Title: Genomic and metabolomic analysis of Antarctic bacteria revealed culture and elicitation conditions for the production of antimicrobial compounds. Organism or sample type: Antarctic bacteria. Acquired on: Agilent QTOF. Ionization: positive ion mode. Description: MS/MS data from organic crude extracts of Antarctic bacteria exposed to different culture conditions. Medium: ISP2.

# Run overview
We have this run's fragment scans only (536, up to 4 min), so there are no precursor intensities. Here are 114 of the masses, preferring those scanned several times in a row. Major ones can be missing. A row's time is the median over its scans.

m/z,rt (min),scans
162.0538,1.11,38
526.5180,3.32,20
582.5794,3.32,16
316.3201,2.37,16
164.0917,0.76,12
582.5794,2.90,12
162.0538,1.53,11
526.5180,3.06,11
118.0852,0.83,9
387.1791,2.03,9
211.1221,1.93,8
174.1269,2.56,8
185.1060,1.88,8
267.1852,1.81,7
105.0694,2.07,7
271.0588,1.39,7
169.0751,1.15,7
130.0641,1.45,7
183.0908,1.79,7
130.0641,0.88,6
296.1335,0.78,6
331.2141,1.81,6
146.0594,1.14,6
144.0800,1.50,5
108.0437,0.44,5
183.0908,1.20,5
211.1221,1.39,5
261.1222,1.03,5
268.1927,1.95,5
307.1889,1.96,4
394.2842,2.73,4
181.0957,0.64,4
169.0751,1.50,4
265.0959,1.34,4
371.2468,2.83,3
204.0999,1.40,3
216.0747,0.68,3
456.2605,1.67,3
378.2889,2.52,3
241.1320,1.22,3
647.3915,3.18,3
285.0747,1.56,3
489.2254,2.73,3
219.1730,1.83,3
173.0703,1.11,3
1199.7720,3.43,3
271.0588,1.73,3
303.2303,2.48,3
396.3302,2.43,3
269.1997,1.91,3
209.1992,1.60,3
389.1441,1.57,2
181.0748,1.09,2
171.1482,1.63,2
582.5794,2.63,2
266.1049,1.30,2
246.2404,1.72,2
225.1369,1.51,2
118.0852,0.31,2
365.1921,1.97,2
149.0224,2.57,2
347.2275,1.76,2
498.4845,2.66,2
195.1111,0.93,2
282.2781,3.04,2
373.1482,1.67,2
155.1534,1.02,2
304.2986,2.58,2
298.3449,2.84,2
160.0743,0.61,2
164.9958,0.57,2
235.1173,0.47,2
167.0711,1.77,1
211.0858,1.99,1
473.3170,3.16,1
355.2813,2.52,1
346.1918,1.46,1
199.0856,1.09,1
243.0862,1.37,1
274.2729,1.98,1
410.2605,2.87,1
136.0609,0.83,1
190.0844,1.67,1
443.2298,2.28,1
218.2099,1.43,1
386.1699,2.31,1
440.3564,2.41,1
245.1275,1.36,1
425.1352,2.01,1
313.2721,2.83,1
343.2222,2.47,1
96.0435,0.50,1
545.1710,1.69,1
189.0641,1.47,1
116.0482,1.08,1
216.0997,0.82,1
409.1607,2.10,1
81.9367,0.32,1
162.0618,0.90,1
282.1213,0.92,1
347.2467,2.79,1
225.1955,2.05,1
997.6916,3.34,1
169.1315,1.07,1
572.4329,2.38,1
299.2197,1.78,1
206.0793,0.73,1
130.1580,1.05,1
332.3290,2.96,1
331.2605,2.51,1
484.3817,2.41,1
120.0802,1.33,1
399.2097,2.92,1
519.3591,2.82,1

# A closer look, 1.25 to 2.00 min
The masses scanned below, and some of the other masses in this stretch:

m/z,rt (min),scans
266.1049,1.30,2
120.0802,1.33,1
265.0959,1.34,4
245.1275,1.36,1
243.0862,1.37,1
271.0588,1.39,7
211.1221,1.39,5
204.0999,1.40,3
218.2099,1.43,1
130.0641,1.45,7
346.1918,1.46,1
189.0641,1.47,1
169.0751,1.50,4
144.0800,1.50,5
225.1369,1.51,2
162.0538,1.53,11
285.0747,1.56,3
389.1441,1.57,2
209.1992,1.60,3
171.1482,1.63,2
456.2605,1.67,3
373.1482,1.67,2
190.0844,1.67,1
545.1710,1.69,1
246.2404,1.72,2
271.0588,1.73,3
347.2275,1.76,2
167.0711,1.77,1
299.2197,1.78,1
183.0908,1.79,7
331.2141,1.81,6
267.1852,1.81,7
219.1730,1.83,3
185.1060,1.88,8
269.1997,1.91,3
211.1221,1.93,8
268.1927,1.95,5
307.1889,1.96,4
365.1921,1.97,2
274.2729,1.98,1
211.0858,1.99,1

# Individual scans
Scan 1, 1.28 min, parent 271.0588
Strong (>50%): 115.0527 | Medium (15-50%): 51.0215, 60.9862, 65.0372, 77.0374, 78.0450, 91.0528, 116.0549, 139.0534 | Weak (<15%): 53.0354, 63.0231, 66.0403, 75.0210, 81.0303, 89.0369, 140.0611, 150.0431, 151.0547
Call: Ion formula C15H11O5+; adduct and structure open. (p = 1.00).
Peak formulas, by exact mass: m/z 51.0215 C4H3+ | m/z 63.0231 C5H3+ | m/z 65.0372 C5H5+ | m/z 77.0374 C6H5+ | m/z 89.0369 C7H5+ | m/z 91.0528 C7H7+ | m/z 115.0527 C9H7+ | m/z 139.0534 C11H7+ | m/z 151.0547 C12H7+

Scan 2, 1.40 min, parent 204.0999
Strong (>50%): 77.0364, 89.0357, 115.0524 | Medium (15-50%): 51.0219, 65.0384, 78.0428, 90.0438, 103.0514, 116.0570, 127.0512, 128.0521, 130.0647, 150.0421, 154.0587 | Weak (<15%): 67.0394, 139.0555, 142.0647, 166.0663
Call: Best ion formula, uncertain: C12H14NO2+. A better scan would help confirm this. Some main peaks are unassigned, so the spectrum may be mixed.

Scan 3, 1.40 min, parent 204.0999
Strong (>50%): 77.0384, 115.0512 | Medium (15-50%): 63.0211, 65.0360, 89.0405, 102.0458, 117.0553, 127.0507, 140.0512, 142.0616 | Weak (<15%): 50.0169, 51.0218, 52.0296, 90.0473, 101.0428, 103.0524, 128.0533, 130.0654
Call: Best ion formula, uncertain: C12H14NO2+. (p = 0.86).
Peak formulas, by exact mass: m/z 51.0218 C4H3+ | m/z 63.0211 C5H3+ | m/z 77.0384 C6H5+ | m/z 103.0524 C8H7+ | m/z 130.0654 C9H8N+ (loss of C3H6O2)

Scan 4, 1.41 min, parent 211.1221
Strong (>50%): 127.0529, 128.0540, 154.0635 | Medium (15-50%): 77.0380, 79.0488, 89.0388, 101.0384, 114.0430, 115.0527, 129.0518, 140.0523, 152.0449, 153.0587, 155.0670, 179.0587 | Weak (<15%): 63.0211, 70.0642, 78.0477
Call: Likely formula C14H14N2 ([M+H]+, ion C14H15N2+). A better scan would help confirm this. (p = 0.72).
Peak formulas, by exact mass: m/z 63.0211 C5H3+ | m/z 70.0642 C4H8N+ | m/z 77.0380 C6H5+ | m/z 89.0388 C7H5+ | m/z 101.0384 C8H5+ | m/z 115.0527 C9H7+ (loss of C5H8N2) | m/z 127.0529 C10H7+ (loss of C4H8N2) | m/z 154.0635 C11H8N+ (loss of C3H7N)

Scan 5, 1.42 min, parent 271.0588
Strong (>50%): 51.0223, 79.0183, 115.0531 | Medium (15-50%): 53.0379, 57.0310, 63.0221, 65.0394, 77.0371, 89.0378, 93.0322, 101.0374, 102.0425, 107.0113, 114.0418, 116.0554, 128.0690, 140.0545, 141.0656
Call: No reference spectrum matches. Formula: undetermined. Fragments with one fitting formula: 79.0183 C5H3O+, 65.0394 C5H5+.

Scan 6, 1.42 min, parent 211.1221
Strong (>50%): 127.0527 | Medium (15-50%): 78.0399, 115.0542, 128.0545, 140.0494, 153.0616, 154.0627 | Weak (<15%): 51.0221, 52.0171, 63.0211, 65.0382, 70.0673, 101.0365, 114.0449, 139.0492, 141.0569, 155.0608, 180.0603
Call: Best ion formula, uncertain: C14H15N2+. A better scan would help confirm this. (p = 0.79).
Peak formulas, by exact mass: m/z 51.0221 C4H3+ | m/z 52.0171 C3H2N+ | m/z 65.0382 C5H5+ | m/z 115.0542 C9H7+ (loss of C5H8N2) | m/z 127.0527 C10H7+ (loss of C4H8N2) | m/z 140.0494 C10H6N+ (loss of C4H9N) | m/z 155.0608 C10H7N2+ (loss of C4H8)

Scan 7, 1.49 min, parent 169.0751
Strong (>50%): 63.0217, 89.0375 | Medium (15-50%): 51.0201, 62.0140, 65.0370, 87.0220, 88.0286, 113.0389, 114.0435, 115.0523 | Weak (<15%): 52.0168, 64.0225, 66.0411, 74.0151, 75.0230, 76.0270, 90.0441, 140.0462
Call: [M+H]+ of C11H8N2; best candidate, uncertain: Norharman, c1ccc2c(c1)[nH]c1cnccc12. (p = 0.53).
Peak formulas, by exact mass: m/z 52.0168 C3H2N+ | m/z 63.0217 C5H3+ | m/z 65.0370 C5H5+ | m/z 89.0375 C7H5+ (loss of C4H4N2) | m/z 113.0389 C9H5+ (loss of C2H4N2) | m/z 115.0523 C9H7+ (loss of C2H2N2)
Structure candidates for C11H8N2 [M+H]+, most likely first: Norharman, c1ccc2c(c1)[nH]c1cnccc12, p=53% | C1=Cc2c[nH]c3cccc(c23)C=N1, p=4% | none of these, p=43%

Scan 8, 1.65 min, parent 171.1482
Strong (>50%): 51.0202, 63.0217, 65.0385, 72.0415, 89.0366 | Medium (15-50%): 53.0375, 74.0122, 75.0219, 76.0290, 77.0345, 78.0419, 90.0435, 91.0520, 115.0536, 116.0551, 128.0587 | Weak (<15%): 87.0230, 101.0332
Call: Best ion formula, uncertain: C9H19N2O+. A better scan would help confirm this. Some main peaks are unassigned, so the spectrum may be mixed.

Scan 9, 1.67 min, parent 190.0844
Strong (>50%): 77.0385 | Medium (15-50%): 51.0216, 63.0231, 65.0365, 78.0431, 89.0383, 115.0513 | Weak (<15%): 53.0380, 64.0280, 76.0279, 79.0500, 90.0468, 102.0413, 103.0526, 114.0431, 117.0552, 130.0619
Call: Best ion formula, uncertain: C11H12NO2+. Another ion of the same compound would help confirm this. (p = 0.78).
Peak formulas, by exact mass: m/z 51.0216 C4H3+ | m/z 53.0380 C4H5+ | m/z 63.0231 C5H3+ | m/z 77.0385 C6H5+ | m/z 89.0383 C7H5+ | m/z 103.0526 C8H7+ (loss of C3H5NO2)

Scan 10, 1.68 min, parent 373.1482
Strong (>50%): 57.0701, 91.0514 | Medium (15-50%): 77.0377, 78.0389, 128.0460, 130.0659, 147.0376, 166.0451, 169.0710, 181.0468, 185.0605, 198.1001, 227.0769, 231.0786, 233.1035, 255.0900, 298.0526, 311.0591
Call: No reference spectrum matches. Formula candidates: C18H21N4O5+, score 0.16. Fragments with one fitting formula: 57.0701 C4H9+.

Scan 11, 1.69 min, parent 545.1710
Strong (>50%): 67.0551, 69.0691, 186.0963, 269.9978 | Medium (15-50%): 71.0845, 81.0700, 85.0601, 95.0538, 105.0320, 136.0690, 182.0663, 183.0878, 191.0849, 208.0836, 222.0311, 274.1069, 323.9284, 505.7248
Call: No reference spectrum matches. Formula: undetermined. Fragments with one fitting formula: 81.0700 C6H9+, 71.0845 C5H11+, 69.0691 C5H9+, 67.0551 C5H7+.

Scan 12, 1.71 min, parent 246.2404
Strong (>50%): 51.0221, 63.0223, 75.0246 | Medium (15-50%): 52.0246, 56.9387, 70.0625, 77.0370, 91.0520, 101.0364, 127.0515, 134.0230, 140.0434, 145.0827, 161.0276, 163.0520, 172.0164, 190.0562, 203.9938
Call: Best ion formula, uncertain: C14H32NO2+. A better scan would help confirm this. Some main peaks are unassigned, so the spectrum may be mixed.

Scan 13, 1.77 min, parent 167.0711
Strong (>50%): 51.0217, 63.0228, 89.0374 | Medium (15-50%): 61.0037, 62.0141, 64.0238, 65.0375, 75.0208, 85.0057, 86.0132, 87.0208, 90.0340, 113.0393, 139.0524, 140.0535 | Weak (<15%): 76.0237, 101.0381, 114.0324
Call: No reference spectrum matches. Formula candidates: C9H11O3+, score 0.43. Losses from the precursor: 3 H2O to 113.0393. Fragments with one fitting formula: 90.0340 C6H4N+, 63.0228 C5H3+.

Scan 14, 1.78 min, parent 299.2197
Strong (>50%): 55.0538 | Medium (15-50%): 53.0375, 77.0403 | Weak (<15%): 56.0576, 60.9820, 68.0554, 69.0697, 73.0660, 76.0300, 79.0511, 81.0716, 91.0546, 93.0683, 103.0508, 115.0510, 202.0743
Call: Likely formula C17H30O4 ([M+H]+, ion C17H31O4+). (p = 0.80).
Peak formulas, by exact mass: m/z 53.0375 C4H5+ | m/z 55.0538 C4H7+ | m/z 69.0697 C5H9+ | m/z 73.0660 C4H9O+ | m/z 91.0546 C7H7+ | m/z 93.0683 C7H9+

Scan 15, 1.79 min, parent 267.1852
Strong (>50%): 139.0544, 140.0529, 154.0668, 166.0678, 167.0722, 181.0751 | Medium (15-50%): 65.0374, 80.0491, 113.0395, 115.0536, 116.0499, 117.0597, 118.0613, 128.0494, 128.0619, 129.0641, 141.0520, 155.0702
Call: Probably not a sample metabolite as such: calcium adduct ion, CaC14H29NO+. (p = 0.55)

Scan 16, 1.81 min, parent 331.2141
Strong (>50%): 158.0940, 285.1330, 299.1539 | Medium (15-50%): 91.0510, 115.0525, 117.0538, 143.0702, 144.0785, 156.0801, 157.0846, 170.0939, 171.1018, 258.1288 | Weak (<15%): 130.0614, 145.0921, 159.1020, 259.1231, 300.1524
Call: Best ion formula, uncertain: C23H27N2+. A better scan would help confirm this. Some main peaks are unassigned, so the spectrum may be mixed.

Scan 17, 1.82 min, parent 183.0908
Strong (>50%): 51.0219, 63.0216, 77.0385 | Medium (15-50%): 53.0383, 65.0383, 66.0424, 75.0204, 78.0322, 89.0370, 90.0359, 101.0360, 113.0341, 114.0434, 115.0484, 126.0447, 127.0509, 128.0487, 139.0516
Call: Likely formula C12H10N2 ([M+H]+, ion C12H11N2+). (p = 0.96).
Peak formulas, by exact mass: m/z 51.0219 C4H3+ | m/z 53.0383 C4H5+ | m/z 63.0216 C5H3+ | m/z 65.0383 C5H5+ | m/z 77.0385 C6H5+ | m/z 78.0322 C5H4N+ | m/z 89.0370 C7H5+ (loss of C5H6N2) | m/z 128.0487 C9H6N+ (loss of C3H5N)
Structure candidates for C12H10N2 [M+H]+, most likely first: 5,10-dihydrophenazine, c1ccc2c(c1)Nc1ccccc1N2, p=16% | none of these, p=84%

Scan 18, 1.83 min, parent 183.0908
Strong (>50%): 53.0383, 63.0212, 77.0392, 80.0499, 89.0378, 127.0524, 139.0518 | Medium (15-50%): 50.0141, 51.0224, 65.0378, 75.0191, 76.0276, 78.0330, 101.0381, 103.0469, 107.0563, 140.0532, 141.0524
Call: Likely formula C12H10N2 ([M+H]+, ion C12H11N2+). (p = 0.95).
Peak formulas, by exact mass: m/z 51.0224 C4H3+ | m/z 53.0383 C4H5+ | m/z 63.0212 C5H3+ | m/z 65.0378 C5H5+ | m/z 77.0392 C6H5+ | m/z 78.0330 C5H4N+ | m/z 80.0499 C5H6N+ | m/z 89.0378 C7H5+ (loss of C5H6N2) | m/z 101.0381 C8H5+ (loss of C4H6N2) | m/z 127.0524 C10H7+ (loss of C2H4N2)
Structure candidates for C12H10N2 [M+H]+, most likely first: 5,10-dihydrophenazine, c1ccc2c(c1)Nc1ccccc1N2, p=19% | 9H-carbazol-3-amine, Nc1ccc2[nH]c3ccccc3c2c1, p=4% | none of these, p=77%

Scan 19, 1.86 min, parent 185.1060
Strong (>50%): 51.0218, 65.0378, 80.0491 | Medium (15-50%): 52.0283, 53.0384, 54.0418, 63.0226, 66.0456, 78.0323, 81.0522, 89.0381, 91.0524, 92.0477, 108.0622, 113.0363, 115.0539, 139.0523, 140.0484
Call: Likely formula C12H12N2 ([M+H]+, ion C12H13N2+). (p = 0.98).
Peak formulas, by exact mass: m/z 51.0218 C4H3+ | m/z 53.0384 C4H5+ | m/z 63.0226 C5H3+ | m/z 65.0378 C5H5+ | m/z 78.0323 C5H4N+ | m/z 80.0491 C5H6N+ | m/z 89.0381 C7H5+ (loss of C5H8N2) | m/z 91.0524 C7H7+ (loss of C5H6N2) | m/z 92.0477 C6H6N+ (loss of C6H7N) | m/z 115.0539 C9H7+ (loss of C3H6N2) | m/z 139.0523 C11H7+ (loss of CH6N2) | m/z 140.0484 C10H6N+ (loss of C2H7N)

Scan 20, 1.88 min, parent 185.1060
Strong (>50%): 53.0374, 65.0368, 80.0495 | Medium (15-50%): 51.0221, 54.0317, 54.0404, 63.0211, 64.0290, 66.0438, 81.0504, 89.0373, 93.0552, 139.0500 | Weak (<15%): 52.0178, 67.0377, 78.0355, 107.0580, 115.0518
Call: Likely formula C12H12N2 ([M+H]+, ion C12H13N2+). (p = 0.98).
Peak formulas, by exact mass: m/z 51.0221 C4H3+ | m/z 52.0178 C3H2N+ | m/z 53.0374 C4H5+ | m/z 63.0211 C5H3+ | m/z 65.0368 C5H5+ | m/z 80.0495 C5H6N+ | m/z 89.0373 C7H5+ (loss of C5H8N2)

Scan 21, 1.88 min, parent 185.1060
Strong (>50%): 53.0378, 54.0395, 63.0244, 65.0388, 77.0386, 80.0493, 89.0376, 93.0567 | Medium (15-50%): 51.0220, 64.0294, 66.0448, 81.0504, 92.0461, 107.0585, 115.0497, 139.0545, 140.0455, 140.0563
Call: Ion formula C12H13N2+; adduct and structure open. (p = 1.00).
Peak formulas, by exact mass: m/z 51.0220 C4H3+ | m/z 53.0378 C4H5+ | m/z 63.0244 C5H3+ | m/z 65.0388 C5H5+ | m/z 77.0386 C6H5+ | m/z 80.0493 C5H6N+ | m/z 89.0376 C7H5+ (loss of C5H8N2) | m/z 107.0585 C6H7N2+ (loss of C6H6) | m/z 139.0545 C11H7+ (loss of CH6N2)

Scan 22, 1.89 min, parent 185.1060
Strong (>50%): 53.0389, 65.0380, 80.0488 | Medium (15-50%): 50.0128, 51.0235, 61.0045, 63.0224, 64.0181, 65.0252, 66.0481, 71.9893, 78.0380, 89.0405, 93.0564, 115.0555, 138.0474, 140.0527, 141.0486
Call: Likely formula C12H12N2 ([M+H]+, ion C12H13N2+). (p = 0.95).
Peak formulas, by exact mass: m/z 51.0235 C4H3+ | m/z 53.0389 C4H5+ | m/z 63.0224 C5H3+ | m/z 64.0181 C4H2N+ | m/z 65.0380 C5H5+ | m/z 80.0488 C5H6N+

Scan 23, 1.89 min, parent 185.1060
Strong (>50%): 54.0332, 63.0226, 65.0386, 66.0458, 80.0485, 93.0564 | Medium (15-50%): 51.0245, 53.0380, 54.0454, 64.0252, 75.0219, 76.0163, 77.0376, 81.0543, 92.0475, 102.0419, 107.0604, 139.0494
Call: Ion formula C12H13N2+; adduct and structure open. (p = 1.00).
Peak formulas, by exact mass: m/z 53.0380 C4H5+ | m/z 54.0332 C3H4N+ | m/z 63.0226 C5H3+ | m/z 65.0386 C5H5+ | m/z 77.0376 C6H5+ | m/z 80.0485 C5H6N+ | m/z 92.0475 C6H6N+ (loss of C6H7N) | m/z 107.0604 C6H7N2+ (loss of C6H6)

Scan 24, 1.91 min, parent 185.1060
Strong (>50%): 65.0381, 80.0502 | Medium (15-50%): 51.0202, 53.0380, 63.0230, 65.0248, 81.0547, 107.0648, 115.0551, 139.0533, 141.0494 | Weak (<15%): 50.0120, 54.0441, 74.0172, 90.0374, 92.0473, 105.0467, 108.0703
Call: Likely formula C12H12N2 ([M+H]+, ion C12H13N2+). (p = 0.95).
Peak formulas, by exact mass: m/z 53.0380 C4H5+ | m/z 63.0230 C5H3+ | m/z 65.0381 C5H5+ | m/z 80.0502 C5H6N+ | m/z 115.0551 C9H7+ (loss of C3H6N2) | m/z 139.0533 C11H7+ (loss of CH6N2)

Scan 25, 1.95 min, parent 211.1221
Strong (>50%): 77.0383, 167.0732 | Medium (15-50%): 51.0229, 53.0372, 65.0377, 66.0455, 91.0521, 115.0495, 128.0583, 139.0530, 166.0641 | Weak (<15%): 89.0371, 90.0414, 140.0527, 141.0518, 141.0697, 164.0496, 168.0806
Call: Likely formula C14H14N2 ([M+H]+, ion C14H15N2+). (p = 0.87).
Peak formulas, by exact mass: m/z 51.0229 C4H3+ | m/z 53.0372 C4H5+ | m/z 65.0377 C5H5+ | m/z 77.0383 C6H5+ | m/z 89.0371 C7H5+ | m/z 139.0530 C11H7+ (loss of C3H8N2) | m/z 141.0697 C11H9+ (loss of C3H6N2) | m/z 166.0641 C12H8N+ (loss of C2H7N) | m/z 168.0806 C12H10N+ (loss of C2H5N)
Structure candidates for C14H14N2 [M+H]+, most likely first: N,N-diphenylaziridin-1-amine, c1ccc(N(c2ccccc2)N2CC2)cc1, p=7% | 2-ethenyl-1,1-diphenylhydrazine, C=CNN(c1ccccc1)c1ccccc1, p=5% | none of these, p=88%

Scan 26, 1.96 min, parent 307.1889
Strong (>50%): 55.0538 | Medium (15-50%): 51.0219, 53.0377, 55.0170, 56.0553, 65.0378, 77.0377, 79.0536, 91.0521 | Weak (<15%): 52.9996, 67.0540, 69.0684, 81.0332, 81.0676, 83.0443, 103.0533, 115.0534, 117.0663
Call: Best ion formula, uncertain: C18H27O4+. (p = 0.65).
Peak formulas, by exact mass: m/z 51.0219 C4H3+ | m/z 53.0377 C4H5+ | m/z 55.0170 C3H3O+ | m/z 55.0538 C4H7+ | m/z 65.0378 C5H5+ | m/z 67.0540 C5H7+ | m/z 69.0684 C5H9+ | m/z 77.0377 C6H5+ | m/z 79.0536 C6H7+ | m/z 81.0332 C5H5O+ | m/z 103.0533 C8H7+ | m/z 115.0534 C9H7+

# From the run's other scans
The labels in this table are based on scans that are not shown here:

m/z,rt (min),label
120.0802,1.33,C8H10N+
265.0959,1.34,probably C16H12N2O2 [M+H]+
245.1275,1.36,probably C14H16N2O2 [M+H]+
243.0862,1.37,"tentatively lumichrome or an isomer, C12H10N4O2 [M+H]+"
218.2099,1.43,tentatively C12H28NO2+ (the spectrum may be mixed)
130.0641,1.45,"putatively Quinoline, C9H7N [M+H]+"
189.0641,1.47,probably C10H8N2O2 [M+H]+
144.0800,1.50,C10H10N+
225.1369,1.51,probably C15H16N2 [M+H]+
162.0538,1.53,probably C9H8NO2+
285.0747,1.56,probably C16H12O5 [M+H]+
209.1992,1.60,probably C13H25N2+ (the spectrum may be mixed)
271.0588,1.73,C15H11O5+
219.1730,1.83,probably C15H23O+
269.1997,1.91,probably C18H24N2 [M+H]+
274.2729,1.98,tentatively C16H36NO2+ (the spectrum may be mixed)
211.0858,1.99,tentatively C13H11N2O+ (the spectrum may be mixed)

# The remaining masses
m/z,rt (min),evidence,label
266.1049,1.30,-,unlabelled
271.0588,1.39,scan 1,C15H11O5+
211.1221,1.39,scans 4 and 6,probably C14H14N2 [M+H]+
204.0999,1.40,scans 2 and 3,tentatively C12H14NO2+ (the spectrum may be mixed)
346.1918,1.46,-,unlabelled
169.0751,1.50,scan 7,"tentatively Norharman, C11H8N2 [M+H]+"
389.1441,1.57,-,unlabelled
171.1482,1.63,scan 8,tentatively C9H19N2O+ (the spectrum may be mixed)
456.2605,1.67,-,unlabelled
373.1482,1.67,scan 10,unlabelled
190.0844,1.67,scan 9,tentatively C11H12NO2+
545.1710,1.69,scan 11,unlabelled
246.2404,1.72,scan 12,tentatively C14H32NO2+ (the spectrum may be mixed)
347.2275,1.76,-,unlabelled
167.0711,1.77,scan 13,unlabelled
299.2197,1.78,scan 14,probably C17H30O4 [M+H]+
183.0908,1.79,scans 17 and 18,probably C12H10N2 [M+H]+
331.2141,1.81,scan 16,tentatively C23H27N2+ (the spectrum may be mixed)
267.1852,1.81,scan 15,probably a calcium adduct ion
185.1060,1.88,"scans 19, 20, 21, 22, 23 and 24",probably C12H12N2 [M+H]+
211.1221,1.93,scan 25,probably C14H14N2 [M+H]+
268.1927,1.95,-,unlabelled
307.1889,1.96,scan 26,tentatively C18H27O4+
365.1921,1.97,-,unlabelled